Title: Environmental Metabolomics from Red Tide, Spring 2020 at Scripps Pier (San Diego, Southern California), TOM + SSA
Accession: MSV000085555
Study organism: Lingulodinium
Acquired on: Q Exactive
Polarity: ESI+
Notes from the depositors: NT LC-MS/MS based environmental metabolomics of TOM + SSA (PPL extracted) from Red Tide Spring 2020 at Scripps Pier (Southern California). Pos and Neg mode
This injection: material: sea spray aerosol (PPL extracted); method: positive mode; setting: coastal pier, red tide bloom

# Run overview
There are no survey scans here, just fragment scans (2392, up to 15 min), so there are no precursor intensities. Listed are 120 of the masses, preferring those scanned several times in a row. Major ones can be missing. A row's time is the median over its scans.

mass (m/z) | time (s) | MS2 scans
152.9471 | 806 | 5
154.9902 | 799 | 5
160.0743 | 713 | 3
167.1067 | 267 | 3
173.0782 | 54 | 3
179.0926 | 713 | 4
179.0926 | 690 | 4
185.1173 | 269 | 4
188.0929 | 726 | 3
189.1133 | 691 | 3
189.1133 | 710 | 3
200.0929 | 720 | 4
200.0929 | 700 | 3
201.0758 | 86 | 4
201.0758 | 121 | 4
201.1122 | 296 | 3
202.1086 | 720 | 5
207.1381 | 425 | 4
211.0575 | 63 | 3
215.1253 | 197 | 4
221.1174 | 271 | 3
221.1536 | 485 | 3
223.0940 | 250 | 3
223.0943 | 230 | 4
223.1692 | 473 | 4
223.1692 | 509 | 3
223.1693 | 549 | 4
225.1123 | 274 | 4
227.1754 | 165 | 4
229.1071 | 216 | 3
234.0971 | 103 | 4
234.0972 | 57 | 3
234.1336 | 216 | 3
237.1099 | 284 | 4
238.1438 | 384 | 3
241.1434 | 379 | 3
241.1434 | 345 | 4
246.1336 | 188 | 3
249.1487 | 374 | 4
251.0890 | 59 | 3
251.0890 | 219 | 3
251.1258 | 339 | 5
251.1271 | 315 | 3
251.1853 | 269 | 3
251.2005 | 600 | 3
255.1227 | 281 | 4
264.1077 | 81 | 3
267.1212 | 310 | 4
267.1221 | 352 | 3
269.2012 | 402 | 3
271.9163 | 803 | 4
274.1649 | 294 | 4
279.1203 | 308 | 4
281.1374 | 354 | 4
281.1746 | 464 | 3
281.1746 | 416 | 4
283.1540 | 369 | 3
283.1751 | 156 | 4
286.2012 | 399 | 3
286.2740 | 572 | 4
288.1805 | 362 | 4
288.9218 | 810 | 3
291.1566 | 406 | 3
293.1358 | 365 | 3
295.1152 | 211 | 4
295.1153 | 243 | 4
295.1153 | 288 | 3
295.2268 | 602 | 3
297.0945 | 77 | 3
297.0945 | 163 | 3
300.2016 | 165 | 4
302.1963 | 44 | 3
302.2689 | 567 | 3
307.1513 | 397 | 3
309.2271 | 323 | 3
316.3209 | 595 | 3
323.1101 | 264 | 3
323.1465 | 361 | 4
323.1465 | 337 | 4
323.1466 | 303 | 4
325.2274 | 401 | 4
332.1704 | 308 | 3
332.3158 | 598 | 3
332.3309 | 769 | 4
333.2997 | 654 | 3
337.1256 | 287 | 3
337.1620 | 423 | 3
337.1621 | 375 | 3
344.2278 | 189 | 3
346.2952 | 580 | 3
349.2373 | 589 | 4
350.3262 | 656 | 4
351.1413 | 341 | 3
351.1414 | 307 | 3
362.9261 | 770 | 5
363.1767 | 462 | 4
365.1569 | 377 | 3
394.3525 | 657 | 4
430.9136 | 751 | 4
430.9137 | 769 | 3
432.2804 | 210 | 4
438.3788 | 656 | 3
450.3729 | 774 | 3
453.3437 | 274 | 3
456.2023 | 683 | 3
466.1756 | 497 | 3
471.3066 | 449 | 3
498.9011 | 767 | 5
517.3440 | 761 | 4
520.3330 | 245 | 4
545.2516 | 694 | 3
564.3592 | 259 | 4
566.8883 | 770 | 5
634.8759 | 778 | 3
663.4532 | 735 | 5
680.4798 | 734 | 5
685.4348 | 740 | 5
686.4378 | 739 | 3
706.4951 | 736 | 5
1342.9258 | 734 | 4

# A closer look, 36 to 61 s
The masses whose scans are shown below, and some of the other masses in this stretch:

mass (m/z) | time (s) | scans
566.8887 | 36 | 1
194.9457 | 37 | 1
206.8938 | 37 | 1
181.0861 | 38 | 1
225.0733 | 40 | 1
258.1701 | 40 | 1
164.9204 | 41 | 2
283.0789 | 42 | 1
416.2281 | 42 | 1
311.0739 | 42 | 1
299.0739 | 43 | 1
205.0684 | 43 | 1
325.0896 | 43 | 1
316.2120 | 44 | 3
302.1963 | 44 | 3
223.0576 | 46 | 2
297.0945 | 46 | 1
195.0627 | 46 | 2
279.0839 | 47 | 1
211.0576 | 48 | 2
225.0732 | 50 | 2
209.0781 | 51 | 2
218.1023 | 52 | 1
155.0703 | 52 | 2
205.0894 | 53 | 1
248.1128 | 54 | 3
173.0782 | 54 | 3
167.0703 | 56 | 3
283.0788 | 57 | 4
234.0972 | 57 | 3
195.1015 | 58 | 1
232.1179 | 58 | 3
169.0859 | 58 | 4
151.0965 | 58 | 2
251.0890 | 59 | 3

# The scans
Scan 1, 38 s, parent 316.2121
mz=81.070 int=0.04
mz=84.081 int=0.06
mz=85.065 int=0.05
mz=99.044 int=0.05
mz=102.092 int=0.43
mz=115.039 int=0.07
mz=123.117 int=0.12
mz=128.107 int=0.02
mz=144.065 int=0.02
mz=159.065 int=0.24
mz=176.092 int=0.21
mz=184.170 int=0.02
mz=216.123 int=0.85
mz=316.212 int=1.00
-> [M+H]+ of C16H29NO5; a weak lead is COC(=O)CCC(=O)OCCN1C(C)(C)CC(O)CC1(C)C or something close to it. Estimated probability 0.52.
Peak assignments:
  81.070 = C6H9+
  84.081 = C5H10N+
  85.065 = C5H9O+
  99.044 = C5H7O2+
  102.092 = C5H12NO+
  115.039 = C5H7O3+
  123.117 = C9H15+
  159.065 = C7H11O4+
  176.092 = C7H14NO4+
  216.123 = C10H18NO4+
  316.212 = precursor
Structure candidates for C16H29NO5 [M+H]+, most likely first:
  COC(=O)CCC(=O)OCCN1C(C)(C)CC(O)CC1(C)C 38%
  C=C(CC(=O)OC)OOCCN1C(C)(C)CC(O)CC1(C)C 6%
  COC(=O)CCC(=O)OCCN1C(C)(C)CCC(O)C1(C)C 3%
  none of these 53%

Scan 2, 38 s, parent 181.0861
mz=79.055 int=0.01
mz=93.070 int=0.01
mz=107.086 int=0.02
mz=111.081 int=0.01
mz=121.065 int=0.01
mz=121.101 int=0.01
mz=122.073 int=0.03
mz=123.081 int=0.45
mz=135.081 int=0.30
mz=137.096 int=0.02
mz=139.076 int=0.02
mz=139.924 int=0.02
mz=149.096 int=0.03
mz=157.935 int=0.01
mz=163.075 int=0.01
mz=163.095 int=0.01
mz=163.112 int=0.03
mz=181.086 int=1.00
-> Tentative composition C10H13O3+. The call may need more than this one scan. Estimated probability 0.84.

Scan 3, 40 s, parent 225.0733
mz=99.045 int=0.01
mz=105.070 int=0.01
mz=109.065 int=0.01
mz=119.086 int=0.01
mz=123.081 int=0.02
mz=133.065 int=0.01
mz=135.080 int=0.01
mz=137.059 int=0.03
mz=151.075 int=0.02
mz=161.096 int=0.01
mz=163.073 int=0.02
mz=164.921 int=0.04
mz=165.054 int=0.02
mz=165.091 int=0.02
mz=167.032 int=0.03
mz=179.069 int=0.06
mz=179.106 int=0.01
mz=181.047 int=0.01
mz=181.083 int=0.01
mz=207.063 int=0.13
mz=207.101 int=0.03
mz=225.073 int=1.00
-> Likely formula C9H14O5 ([M+Na]+, ion C9H14NaO5+). Estimated probability 0.74.
Peak assignments:
  99.045 = C5H7O2+
  105.070 = C8H9+
  109.065 = C7H9O+
  133.065 = C9H9O+
  137.059 = C6H10NaO2+ (C3H4O3 lost)
  151.075 = C9H11O2+
  163.073 = C8H12NaO2+ (CH2O3 lost)
  165.054 = C9H9O3+
  167.032 = C6H8NaO4+ (C3H6O lost)
  179.069 = C8H12NaO3+ (CH2O2 lost)
  181.047 = C7H10NaO4+ (C2H4O lost)
  181.083 = C8H14NaO3+ (CO2 lost)
  207.063 = C9H12NaO4+ (H2O lost)
  225.073 = precursor

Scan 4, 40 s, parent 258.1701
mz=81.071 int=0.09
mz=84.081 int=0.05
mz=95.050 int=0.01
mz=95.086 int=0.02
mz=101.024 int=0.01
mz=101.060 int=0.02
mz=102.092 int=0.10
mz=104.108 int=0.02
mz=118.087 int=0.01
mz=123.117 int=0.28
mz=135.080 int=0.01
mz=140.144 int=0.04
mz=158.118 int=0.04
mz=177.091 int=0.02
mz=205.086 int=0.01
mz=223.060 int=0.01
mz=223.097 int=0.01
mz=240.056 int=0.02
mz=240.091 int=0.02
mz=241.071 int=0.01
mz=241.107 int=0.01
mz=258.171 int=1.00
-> Ion formula C13H24NO4+; adduct and structure open. Estimated probability 0.99.
Peak assignments:
  81.071 = C6H9+
  84.081 = C5H10N+
  95.050 = C6H7O+
  95.086 = C7H11+
  101.024 = C4H5O3+
  101.060 = C5H9O2+
  102.092 = C5H12NO+
  104.108 = C5H14NO+
  118.087 = C5H12NO2+
  123.117 = C9H15+
  140.144 = C9H18N+
  158.118 = C8H16NO2+
  177.091 = C11H13O2+
  258.171 = precursor
Structure candidates for C13H23NO4 [M+H]+, most likely first:
  4-oxo-4-(2,2,6,6-tetramethylpiperidin-4-yl)oxybutanoic acid, CC1(C)CC(OC(=O)CCC(=O)O)CC(C)(C)N1 38%
  none of these 62%

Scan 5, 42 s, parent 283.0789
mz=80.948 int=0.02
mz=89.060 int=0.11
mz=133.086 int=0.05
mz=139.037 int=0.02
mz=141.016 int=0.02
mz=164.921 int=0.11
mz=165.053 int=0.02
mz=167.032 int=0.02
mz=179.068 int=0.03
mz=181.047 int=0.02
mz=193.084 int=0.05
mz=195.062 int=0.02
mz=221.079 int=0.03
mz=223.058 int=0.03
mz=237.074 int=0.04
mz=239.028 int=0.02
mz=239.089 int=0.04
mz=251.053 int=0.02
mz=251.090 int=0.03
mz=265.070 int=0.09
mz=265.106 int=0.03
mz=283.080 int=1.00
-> Likely formula C11H16O7 ([M+Na]+, ion C11H16NaO7+). Estimated probability 0.98.
Peak assignments:
  89.060 = C4H9O2+
  133.086 = C6H13O3+
  139.037 = C5H8NaO3+
  141.016 = C4H6NaO4+
  165.053 = C7H10NaO3+
  167.032 = C6H8NaO4+
  179.068 = C8H12NaO3+
  181.047 = C7H10NaO4+
  193.084 = C9H14NaO3+ (C2H2O4 lost)
  221.079 = C10H14NaO4+ (CH2O3 lost)
  223.058 = C9H12NaO5+ (C2H4O2 lost)
  237.074 = C10H14NaO5+ (CH2O2 lost)
  239.089 = C10H16NaO5+ (CO2 lost)
  251.053 = C10H12NaO6+ (CH4O lost)
  265.070 = C11H14NaO6+ (H2O lost)
  283.080 = precursor
Structure candidates for C11H16O7 [M+Na]+, most likely first:
  COC1(C)CCC2(O)C(=O)OC3C(O)COC32O1 10%
  none of these 90%

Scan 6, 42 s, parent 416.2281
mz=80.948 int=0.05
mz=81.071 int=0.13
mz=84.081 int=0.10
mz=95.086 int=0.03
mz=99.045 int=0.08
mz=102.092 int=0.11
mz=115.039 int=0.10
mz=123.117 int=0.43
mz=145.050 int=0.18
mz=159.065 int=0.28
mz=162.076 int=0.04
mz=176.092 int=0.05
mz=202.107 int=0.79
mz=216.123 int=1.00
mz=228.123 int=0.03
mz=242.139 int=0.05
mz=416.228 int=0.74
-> Likely formula C20H33NO8 ([M+H]+, ion C20H34NO8+). Estimated probability 0.95.
Peak assignments:
  81.071 = C6H9+
  84.081 = C5H10N+
  99.045 = C5H7O2+
  102.092 = C5H12NO+
  115.039 = C5H7O3+
  123.117 = C9H15+
  145.050 = C6H9O4+
  159.065 = C7H11O4+
  176.092 = C7H14NO4+
  202.107 = C9H16NO4+
  216.123 = C10H18NO4+
  242.139 = C12H20NO4+
  416.228 = precursor

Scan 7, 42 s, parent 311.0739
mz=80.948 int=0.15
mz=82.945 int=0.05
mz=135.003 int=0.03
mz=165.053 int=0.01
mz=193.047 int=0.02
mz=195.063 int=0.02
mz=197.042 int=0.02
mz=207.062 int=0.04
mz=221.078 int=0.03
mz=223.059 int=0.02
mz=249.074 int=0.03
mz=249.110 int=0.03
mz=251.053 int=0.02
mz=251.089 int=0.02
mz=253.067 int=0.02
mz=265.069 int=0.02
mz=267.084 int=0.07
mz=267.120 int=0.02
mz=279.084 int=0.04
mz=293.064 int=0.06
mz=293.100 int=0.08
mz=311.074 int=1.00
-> Tentative composition C12H16NaO8+.

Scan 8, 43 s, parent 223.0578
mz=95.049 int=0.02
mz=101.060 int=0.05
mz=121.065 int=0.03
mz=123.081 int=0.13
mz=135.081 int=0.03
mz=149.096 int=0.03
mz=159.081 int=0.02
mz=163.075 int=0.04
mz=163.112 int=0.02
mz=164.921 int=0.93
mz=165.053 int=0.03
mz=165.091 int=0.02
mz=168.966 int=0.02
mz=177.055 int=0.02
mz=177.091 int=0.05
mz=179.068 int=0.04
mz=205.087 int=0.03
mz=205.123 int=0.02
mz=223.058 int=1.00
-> Tentative composition C9H12NaO5+.

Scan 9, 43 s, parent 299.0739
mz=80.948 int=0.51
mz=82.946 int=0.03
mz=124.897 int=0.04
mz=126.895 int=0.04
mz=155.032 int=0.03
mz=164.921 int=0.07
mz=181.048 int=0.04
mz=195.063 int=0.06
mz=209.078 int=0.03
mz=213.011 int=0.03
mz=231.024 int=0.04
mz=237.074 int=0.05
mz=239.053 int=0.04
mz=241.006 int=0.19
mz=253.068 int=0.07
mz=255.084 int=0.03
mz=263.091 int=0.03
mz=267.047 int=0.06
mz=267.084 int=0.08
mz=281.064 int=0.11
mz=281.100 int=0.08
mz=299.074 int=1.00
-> Likely formula C11H16O8 ([M+Na]+, ion C11H16NaO8+).

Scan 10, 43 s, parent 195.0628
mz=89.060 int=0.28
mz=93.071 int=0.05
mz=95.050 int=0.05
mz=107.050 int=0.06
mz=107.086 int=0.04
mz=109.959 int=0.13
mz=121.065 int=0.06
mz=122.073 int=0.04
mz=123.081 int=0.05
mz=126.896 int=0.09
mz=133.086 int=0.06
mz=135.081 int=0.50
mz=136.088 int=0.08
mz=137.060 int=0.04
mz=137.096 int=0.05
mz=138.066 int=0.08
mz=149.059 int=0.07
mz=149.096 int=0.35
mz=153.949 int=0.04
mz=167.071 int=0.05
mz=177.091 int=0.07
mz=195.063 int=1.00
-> Tentative composition C8H12NaO4+.

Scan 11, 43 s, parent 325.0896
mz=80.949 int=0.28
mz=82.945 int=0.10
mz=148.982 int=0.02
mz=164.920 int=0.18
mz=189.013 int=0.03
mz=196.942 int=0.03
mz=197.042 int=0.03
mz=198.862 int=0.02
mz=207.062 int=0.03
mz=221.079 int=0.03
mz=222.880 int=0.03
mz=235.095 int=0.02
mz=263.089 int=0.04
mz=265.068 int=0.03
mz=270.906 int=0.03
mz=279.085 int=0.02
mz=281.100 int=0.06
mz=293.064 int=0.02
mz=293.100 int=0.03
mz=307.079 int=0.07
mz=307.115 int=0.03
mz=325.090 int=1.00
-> Neutral losses: H2O to 307.079, CO2 to 281.100.

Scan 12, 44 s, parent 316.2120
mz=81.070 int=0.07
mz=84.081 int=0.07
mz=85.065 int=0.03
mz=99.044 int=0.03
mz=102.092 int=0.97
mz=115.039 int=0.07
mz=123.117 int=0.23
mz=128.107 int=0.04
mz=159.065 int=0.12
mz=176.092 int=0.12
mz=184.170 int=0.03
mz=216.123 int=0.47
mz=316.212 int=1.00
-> [M+H]+ of C16H29NO5; best candidate, uncertain: COC(=O)CCC(=O)OCCN1C(C)(C)CC(O)CC1(C)C. Estimated probability 0.62. Likely class: Fatty Acyls.
Peak assignments:
  81.070 = C6H9+
  84.081 = C5H10N+
  102.092 = C5H12NO+
  115.039 = C5H7O3+
  123.117 = C9H15+
  128.107 = C7H14NO+
  159.065 = C7H11O4+
  176.092 = C7H14NO4+
  216.123 = C10H18NO4+
  316.212 = precursor
Structure candidates for C16H29NO5 [M+H]+, most likely first:
  COC(=O)CCC(=O)OCCN1C(C)(C)CC(O)CC1(C)C 62%
  C=C(CC(=O)OC)OOCCN1C(C)(C)CC(O)CC1(C)C 7%
  COC(=O)CCC(=O)OCCN1C(C)(C)CCC(O)C1(C)C 5%
  none of these 26%

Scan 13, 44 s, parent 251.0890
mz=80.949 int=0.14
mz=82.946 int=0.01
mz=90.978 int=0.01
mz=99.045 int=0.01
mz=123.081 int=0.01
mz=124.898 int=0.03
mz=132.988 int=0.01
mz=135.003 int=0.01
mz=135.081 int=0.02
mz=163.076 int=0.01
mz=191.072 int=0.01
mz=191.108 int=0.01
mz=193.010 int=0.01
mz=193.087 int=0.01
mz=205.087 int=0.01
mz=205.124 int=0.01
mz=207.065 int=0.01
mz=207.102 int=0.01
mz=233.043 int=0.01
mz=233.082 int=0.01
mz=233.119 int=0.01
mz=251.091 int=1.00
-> Tentative composition C11H16NaO5+. May be an in-source fragment.

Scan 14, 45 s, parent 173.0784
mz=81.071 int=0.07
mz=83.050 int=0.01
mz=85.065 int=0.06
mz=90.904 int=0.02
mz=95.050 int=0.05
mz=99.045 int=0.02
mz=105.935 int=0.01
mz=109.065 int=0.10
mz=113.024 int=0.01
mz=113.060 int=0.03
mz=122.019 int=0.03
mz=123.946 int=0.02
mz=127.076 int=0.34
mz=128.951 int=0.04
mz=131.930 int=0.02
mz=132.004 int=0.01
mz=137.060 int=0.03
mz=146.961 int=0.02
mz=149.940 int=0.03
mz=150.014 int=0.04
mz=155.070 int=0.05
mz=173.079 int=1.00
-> Tentative composition C6H14NaO4+. A better scan would help confirm this.

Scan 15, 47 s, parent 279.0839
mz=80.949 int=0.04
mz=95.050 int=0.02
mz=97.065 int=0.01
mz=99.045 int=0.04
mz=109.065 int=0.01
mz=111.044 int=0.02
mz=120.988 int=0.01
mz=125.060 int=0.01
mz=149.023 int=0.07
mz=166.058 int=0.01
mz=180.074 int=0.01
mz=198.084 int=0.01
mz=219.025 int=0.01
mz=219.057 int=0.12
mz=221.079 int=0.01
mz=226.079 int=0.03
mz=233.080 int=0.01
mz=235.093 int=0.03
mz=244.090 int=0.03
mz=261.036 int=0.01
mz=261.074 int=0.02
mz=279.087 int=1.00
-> Neutral losses: H2O to 261.074, CH2O2 to 233.080. Low-mass fragments fit 125.060 C7H9O2+, 111.044 C6H7O2+, 109.065 C7H9O+, 99.045 C5H7O2+, 97.065 C6H9O+, 95.050 C6H7O+.

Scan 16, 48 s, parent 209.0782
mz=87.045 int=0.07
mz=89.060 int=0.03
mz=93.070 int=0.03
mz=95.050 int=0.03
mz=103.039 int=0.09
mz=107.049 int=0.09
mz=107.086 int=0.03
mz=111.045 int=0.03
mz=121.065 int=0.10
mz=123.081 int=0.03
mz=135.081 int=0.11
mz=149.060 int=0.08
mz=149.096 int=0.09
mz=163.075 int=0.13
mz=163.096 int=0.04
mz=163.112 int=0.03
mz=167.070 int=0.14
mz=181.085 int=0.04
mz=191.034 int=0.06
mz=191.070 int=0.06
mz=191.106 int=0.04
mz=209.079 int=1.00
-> Tentative composition C9H14NaO4+. The call may need more than this one scan. Estimated probability 0.68.
Peak assignments:
  87.045 = C4H7O2+
  89.060 = C4H9O2+
  93.070 = C7H9+
  95.050 = C6H7O+
  103.039 = C4H7O3+
  107.049 = C7H7O+
  107.086 = C8H11+
  111.045 = C6H7O2+ (C3H7NaO2 lost)
  121.065 = C8H9O+
  149.060 = C9H9O2+
  167.070 = C9H11O3+
  209.079 = precursor

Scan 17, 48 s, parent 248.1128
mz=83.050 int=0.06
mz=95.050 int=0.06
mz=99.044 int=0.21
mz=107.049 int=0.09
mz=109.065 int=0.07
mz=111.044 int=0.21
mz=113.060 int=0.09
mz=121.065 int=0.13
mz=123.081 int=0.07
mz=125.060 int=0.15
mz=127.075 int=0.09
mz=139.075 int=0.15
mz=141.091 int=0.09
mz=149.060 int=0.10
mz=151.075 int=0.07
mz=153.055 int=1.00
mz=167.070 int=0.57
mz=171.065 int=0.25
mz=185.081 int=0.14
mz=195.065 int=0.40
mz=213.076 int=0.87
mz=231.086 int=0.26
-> Likely formula C10H14O6 ([M+NH4]+, ion C10H18NO6+). Estimated probability 0.99.
Peak assignments:
  83.050 = C5H7O+
  95.050 = C6H7O+
  99.044 = C5H7O2+
  107.049 = C7H7O+
  109.065 = C7H9O+
  111.044 = C6H7O2+
  113.060 = C6H9O2+
  121.065 = C8H9O+
  125.060 = C7H9O2+
  127.075 = C7H11O2+
  139.075 = C8H11O2+
  141.091 = C8H13O2+
  149.060 = C9H9O2+
  151.075 = C9H11O2+
  153.055 = C8H9O3+
  167.070 = C9H11O3+
  171.065 = C8H11O4+ (C2H7NO2 lost)
  185.081 = C9H13O4+ (CH5NO2 lost)
  195.065 = C10H11O4+ (2 H2O + NH3 lost)
  213.076 = C10H13O5+ (H2O + NH3 lost)
  231.086 = C10H15O6+ (NH3 lost)

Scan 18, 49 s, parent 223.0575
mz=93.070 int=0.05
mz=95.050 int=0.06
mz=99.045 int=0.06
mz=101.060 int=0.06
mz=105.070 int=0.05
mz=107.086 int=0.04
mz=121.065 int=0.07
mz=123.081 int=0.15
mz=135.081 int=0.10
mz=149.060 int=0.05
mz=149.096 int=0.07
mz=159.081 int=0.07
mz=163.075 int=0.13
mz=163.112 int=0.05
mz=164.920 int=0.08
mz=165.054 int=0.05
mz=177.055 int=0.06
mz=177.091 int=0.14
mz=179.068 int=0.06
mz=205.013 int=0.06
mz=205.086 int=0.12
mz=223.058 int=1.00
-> Likely formula C9H12O5 ([M+Na]+, ion C9H12NaO5+). Estimated probability 0.81.
Peak assignments:
  93.070 = C7H9+
  95.050 = C6H7O+
  99.045 = C5H7O2+
  101.060 = C5H9O2+
  105.070 = C8H9+
  121.065 = C8H9O+
  149.060 = C9H9O2+
  165.054 = C7H10NaO3+ (C2H2O2 lost)
  179.068 = C8H12NaO3+ (CO2 lost)
  223.058 = precursor

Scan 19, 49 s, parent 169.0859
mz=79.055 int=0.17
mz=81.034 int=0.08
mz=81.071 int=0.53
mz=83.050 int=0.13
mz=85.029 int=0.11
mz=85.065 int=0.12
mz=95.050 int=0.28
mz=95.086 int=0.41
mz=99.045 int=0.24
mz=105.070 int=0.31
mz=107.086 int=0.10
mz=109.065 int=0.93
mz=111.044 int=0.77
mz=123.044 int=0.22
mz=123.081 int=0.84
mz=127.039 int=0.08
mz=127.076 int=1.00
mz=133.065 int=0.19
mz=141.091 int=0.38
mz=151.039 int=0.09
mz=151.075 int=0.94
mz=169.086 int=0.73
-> Ion formula C9H13O3+; adduct and structure open. Estimated probability 1.00.
Peak assignments:
  79.055 = C6H7+ (C3H6O3 lost)
  81.034 = C5H5O+ (C4H8O2 lost)
  81.071 = C6H9+ (C3H4O3 lost)
  83.050 = C5H7O+ (C4H6O2 lost)
  85.029 = C4H5O2+ (C5H8O lost)
  85.065 = C5H9O+ (C4H4O2 lost)
  95.050 = C6H7O+ (C3H6O2 lost)
  95.086 = C7H11+ (C2H2O3 lost)
  99.045 = C5H7O2+ (C4H6O lost)
  105.070 = C8H9+ (CH2O2 + H2O lost)
  107.086 = C8H11+ (CH2O3 lost)
  109.065 = C7H9O+ (C2H4O2 lost)
  111.044 = C6H7O2+ (C3H6O lost)
  123.044 = C7H7O2+ (C2H6O lost)
  127.039 = C6H7O3+ (C3H6 lost)
  127.076 = C7H11O2+ (C2H2O lost)
  133.065 = C9H9O+ (2 H2O lost)
  141.091 = C8H13O2+ (CO lost)
  151.075 = C9H11O2+ (H2O lost)
  169.086 = precursor

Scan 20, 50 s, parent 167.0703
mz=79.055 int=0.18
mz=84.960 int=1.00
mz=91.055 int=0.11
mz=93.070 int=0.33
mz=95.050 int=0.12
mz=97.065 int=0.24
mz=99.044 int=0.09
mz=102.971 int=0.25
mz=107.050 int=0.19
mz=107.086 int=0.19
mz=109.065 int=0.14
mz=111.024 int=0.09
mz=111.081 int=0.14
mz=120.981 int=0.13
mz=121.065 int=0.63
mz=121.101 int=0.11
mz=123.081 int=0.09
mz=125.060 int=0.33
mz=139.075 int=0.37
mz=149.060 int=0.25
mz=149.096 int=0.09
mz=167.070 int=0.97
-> Ion formula C9H11O3+; adduct and structure open. Estimated probability 1.00.
Peak assignments:
  79.055 = C6H7+ (C3H4O3 lost)
  91.055 = C7H7+ (C2H4O3 lost)
  93.070 = C7H9+ (C2H2O3 lost)
  95.050 = C6H7O+ (C3H4O2 lost)
  97.065 = C6H9O+ (C3H2O2 lost)
  99.044 = C5H7O2+ (C4H4O lost)
  107.050 = C7H7O+ (C2H4O2 lost)
  109.065 = C7H9O+ (C2H2O2 lost)
  111.081 = C7H11O+ (C2O2 lost)
  121.065 = C8H9O+ (CH2O2 lost)
  125.060 = C7H9O2+ (C2H2O lost)
  139.075 = C8H11O2+ (CO lost)
  149.060 = C9H9O2+ (H2O lost)
  167.070 = precursor

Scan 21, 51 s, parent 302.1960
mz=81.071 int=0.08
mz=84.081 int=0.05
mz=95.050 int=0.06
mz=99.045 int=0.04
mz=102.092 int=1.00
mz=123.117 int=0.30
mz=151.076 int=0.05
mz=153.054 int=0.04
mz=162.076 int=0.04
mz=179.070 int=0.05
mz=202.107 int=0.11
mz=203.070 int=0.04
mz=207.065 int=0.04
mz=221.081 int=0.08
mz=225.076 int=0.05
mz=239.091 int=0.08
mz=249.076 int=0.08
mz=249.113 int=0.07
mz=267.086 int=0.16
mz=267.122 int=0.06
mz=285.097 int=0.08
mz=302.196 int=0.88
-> Likely formula C15H27NO5 ([M+H]+, ion C15H28NO5+). A better scan would help confirm this. Estimated probability 0.91.
Peak assignments:
  81.071 = C6H9+
  84.081 = C5H10N+
  95.050 = C6H7O+
  99.045 = C5H7O2+
  102.092 = C5H12NO+
  123.117 = C9H15+
  151.076 = C9H11O2+
  162.076 = C6H12NO4+
  202.107 = C9H16NO4+
  302.196 = precursor

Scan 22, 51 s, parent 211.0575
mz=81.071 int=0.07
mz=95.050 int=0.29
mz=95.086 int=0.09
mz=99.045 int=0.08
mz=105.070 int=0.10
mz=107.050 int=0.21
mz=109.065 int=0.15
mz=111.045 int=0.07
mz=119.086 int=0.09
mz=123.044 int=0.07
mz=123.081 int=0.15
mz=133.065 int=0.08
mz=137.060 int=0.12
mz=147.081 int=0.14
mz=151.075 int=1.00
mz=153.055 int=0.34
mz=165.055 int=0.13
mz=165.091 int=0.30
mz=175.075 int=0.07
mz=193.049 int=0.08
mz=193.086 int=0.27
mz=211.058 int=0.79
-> Low-mass fragments fit 111.045 C6H7O2+, 109.065 C7H9O+, 99.045 C5H7O2+, 95.050 C6H7O+, 81.071 C6H9+.

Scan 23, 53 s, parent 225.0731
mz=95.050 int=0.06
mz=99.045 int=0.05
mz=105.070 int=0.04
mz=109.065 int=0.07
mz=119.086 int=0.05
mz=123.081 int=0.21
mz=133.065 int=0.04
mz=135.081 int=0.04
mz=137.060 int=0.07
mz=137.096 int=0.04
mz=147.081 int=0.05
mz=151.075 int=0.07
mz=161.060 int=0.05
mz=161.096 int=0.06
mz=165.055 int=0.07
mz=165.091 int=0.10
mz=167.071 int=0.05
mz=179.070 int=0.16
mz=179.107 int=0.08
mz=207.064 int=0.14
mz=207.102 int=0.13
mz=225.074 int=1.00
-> Likely formula C9H14O5 ([M+Na]+, ion C9H14NaO5+). Estimated probability 0.77.
Peak assignments:
  95.050 = C6H7O+
  99.045 = C5H7O2+
  105.070 = C8H9+
  109.065 = C7H9O+
  133.065 = C9H9O+
  137.060 = C8H9O2+
  151.075 = C9H11O2+
  165.055 = C9H9O3+
  167.071 = C9H11O3+
  207.064 = C9H12NaO4+ (H2O lost)
  225.074 = precursor

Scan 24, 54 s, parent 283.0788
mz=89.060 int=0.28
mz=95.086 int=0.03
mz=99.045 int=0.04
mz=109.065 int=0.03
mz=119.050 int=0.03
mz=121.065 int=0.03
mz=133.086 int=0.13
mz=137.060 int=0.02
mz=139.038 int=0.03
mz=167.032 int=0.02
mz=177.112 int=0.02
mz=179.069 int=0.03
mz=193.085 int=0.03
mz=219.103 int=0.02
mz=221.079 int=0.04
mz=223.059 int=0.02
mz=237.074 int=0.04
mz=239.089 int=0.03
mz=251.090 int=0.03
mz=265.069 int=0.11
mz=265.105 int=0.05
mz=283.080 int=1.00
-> Likely formula C11H16O7 ([M+Na]+, ion C11H16NaO7+). Estimated probability 0.78.
Peak assignments:
  89.060 = C4H9O2+
  95.086 = C7H11+
  99.045 = C5H7O2+
  109.065 = C7H9O+
  119.050 = C8H7O+
  121.065 = C8H9O+
  133.086 = C6H13O3+
  137.060 = C8H9O2+
  139.038 = C5H8NaO3+
  167.032 = C6H8NaO4+
  179.069 = C8H12NaO3+
  193.085 = C9H14NaO3+ (C2H2O4 lost)
  221.079 = C10H14NaO4+ (CH2O3 lost)
  223.059 = C9H12NaO5+ (C2H4O2 lost)
  237.074 = C10H14NaO5+ (CH2O2 lost)
  239.089 = C10H16NaO5+ (CO2 lost)
  265.069 = C11H14NaO6+ (H2O lost)
  283.080 = precursor

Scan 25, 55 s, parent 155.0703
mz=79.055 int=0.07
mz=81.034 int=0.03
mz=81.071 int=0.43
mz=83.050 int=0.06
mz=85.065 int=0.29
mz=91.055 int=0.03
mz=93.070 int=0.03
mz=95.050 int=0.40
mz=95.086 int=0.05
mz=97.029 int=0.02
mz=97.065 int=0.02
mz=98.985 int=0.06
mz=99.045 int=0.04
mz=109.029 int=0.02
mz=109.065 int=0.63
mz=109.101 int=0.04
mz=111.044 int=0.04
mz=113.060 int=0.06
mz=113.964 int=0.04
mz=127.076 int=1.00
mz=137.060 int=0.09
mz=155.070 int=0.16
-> Ion formula C8H11O3+; adduct and structure open. Estimated probability 1.00.
Peak assignments:
  79.055 = C6H7+ (C2H4O3 lost)
  81.071 = C6H9+ (C2H2O3 lost)
  83.050 = C5H7O+ (C3H4O2 lost)
  85.065 = C5H9O+ (C3H2O2 lost)
  95.050 = C6H7O+ (C2H4O2 lost)
  109.065 = C7H9O+ (CH2O2 lost)
  111.044 = C6H7O2+ (C2H4O lost)
  113.060 = C6H9O2+ (C2H2O lost)
  127.076 = C7H11O2+ (CO lost)
  137.060 = C8H9O2+ (H2O lost)
  155.070 = precursor

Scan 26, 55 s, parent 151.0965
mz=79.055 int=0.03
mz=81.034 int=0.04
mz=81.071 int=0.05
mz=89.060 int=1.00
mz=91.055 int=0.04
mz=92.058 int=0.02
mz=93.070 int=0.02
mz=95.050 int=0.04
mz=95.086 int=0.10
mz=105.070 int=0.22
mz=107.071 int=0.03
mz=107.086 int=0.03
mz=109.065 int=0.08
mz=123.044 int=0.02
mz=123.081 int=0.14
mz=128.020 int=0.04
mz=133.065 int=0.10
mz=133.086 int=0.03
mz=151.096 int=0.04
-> Likely Triethylene glycol, OCCOCCOCCO (C6H14O4, [M+H]+). Estimated probability 0.79.
Peak assignments:
  89.060 = C4H9O2+ (*CCOCCO)
  151.096 = precursor
Structure candidates for C6H14O4 [M+H]+, most likely first:
  Triethylene glycol, OCCOCCOCCO 79%
  none of these 21%

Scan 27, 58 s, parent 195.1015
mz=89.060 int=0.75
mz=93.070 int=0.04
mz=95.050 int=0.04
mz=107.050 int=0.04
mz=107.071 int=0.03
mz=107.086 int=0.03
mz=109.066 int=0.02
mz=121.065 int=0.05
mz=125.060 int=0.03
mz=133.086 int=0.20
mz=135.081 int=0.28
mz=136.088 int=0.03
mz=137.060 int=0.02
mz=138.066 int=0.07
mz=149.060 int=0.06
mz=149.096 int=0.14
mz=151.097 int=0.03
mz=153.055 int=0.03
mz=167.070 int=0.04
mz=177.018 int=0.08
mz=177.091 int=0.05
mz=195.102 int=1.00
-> Ion formula C11H15O3+; adduct and structure open. Estimated probability 1.00.
Peak assignments:
  93.070 = C7H9+
  95.050 = C6H7O+
  107.050 = C7H7O+ (C4H8O2 lost)
  107.071 = C4H11O3+ (C7H4 lost)
  107.086 = C8H11+ (C3H4O3 lost)
  121.065 = C8H9O+ (C3H6O2 lost)
  149.060 = C9H9O2+ (C2H6O lost)
  149.096 = C10H13O+ (CH2O2 lost)
  167.070 = C9H11O3+ (C2H4 lost)
  177.091 = C11H13O2+ (H2O lost)
  195.102 = precursor

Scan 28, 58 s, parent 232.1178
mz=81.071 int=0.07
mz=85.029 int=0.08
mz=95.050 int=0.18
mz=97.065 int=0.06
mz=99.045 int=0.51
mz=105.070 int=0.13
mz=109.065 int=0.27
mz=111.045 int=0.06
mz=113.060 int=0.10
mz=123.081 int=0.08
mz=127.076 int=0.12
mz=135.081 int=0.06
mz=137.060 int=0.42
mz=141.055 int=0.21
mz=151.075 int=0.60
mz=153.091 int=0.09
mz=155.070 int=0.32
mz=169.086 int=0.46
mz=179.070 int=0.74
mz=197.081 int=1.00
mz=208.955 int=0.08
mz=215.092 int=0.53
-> Likely formula C10H14O5 ([M+NH4]+, ion C10H18NO5+). Estimated probability 0.99.
Peak assignments:
  81.071 = C6H9+
  85.029 = C4H5O2+
  95.050 = C6H7O+
  97.065 = C6H9O+
  99.045 = C5H7O2+
  105.070 = C8H9+
  109.065 = C7H9O+
  111.045 = C6H7O2+
  113.060 = C6H9O2+
  127.076 = C7H11O2+
  137.060 = C8H9O2+
  141.055 = C7H9O3+ (C3H9NO2 lost)
  151.075 = C9H11O2+
  153.091 = C9H13O2+ (CH5NO3 lost)
  155.070 = C8H11O3+ (C2H7NO2 lost)
  169.086 = C9H13O3+ (CH5NO2 lost)
  179.070 = C10H11O3+ (2 H2O + NH3 lost)
  197.081 = C10H13O4+ (H2O + NH3 lost)
  215.092 = C10H15O5+ (NH3 lost)

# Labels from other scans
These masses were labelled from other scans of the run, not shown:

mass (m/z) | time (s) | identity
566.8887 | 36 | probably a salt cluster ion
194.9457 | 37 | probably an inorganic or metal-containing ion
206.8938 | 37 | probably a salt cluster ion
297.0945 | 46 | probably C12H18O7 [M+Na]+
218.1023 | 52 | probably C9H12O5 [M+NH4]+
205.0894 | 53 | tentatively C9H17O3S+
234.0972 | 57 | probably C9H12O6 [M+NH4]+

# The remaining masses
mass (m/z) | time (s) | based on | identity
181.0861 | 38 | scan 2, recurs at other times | tentatively C10H13O3+ (perhaps background, or a peak's tail)
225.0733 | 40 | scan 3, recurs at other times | probably C9H14O5 [M+Na]+ (perhaps background, or a peak's tail)
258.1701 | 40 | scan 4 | C13H24NO4+
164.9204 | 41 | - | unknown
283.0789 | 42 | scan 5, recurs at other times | probably C11H16O7 [M+Na]+ (perhaps background, or a peak's tail)
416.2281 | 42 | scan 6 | probably C20H33NO8 [M+H]+
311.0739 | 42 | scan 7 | tentatively C12H16NaO8+
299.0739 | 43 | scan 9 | probably C11H16O8 [M+Na]+
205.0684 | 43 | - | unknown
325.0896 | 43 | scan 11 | unknown
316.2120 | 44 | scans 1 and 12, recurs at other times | tentatively COC(=O)CCC(=O)OCCN1C(C)(C)CC(O)CC1(C)C or an isomer, C16H29NO5 [M+H]+, usually a lab contaminant (perhaps background, or a peak's tail)
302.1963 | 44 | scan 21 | probably C15H27NO5 [M+H]+
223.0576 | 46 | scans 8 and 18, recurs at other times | probably C9H12O5 [M+Na]+ (perhaps background, or a peak's tail)
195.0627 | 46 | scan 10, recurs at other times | tentatively C8H12NaO4+ (perhaps background, or a peak's tail)
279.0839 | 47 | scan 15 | unknown
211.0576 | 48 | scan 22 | unknown
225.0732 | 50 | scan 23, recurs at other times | probably C9H14O5 [M+Na]+ (perhaps background, or a peak's tail)
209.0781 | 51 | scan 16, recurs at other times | tentatively C9H14NaO4+ (perhaps background, or a peak's tail)
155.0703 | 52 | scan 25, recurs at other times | C8H11O3+ (perhaps background, or a peak's tail)
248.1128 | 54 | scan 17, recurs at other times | probably C10H14O6 [M+NH4]+ (perhaps background, or a peak's tail)
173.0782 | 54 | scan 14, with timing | probably [M+Na]+ of the molecule that gives 151.0965 (likely Triethylene glycol), usually a lab contaminant
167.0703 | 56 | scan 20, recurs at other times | C9H11O3+ (perhaps background, or a peak's tail)
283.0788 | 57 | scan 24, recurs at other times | probably C11H16O7 [M+Na]+ (perhaps background, or a peak's tail)
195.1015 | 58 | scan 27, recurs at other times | C11H15O3+ (perhaps background, or a peak's tail)
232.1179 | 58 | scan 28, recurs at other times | probably C10H14O5 [M+NH4]+ (perhaps background, or a peak's tail)
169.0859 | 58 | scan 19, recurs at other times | C9H13O3+ (perhaps background, or a peak's tail)
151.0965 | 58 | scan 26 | likely Triethylene glycol, C6H14O4 [M+H]+, usually a lab contaminant
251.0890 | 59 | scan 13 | tentatively C11H16NaO5+

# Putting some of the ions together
- At 58 s, 2 masses probably come from one molecule, likely Triethylene glycol (C6H14O4), usually a lab contaminant: 151.0965 [M+H]+ and 173.0782 [M+Na]+.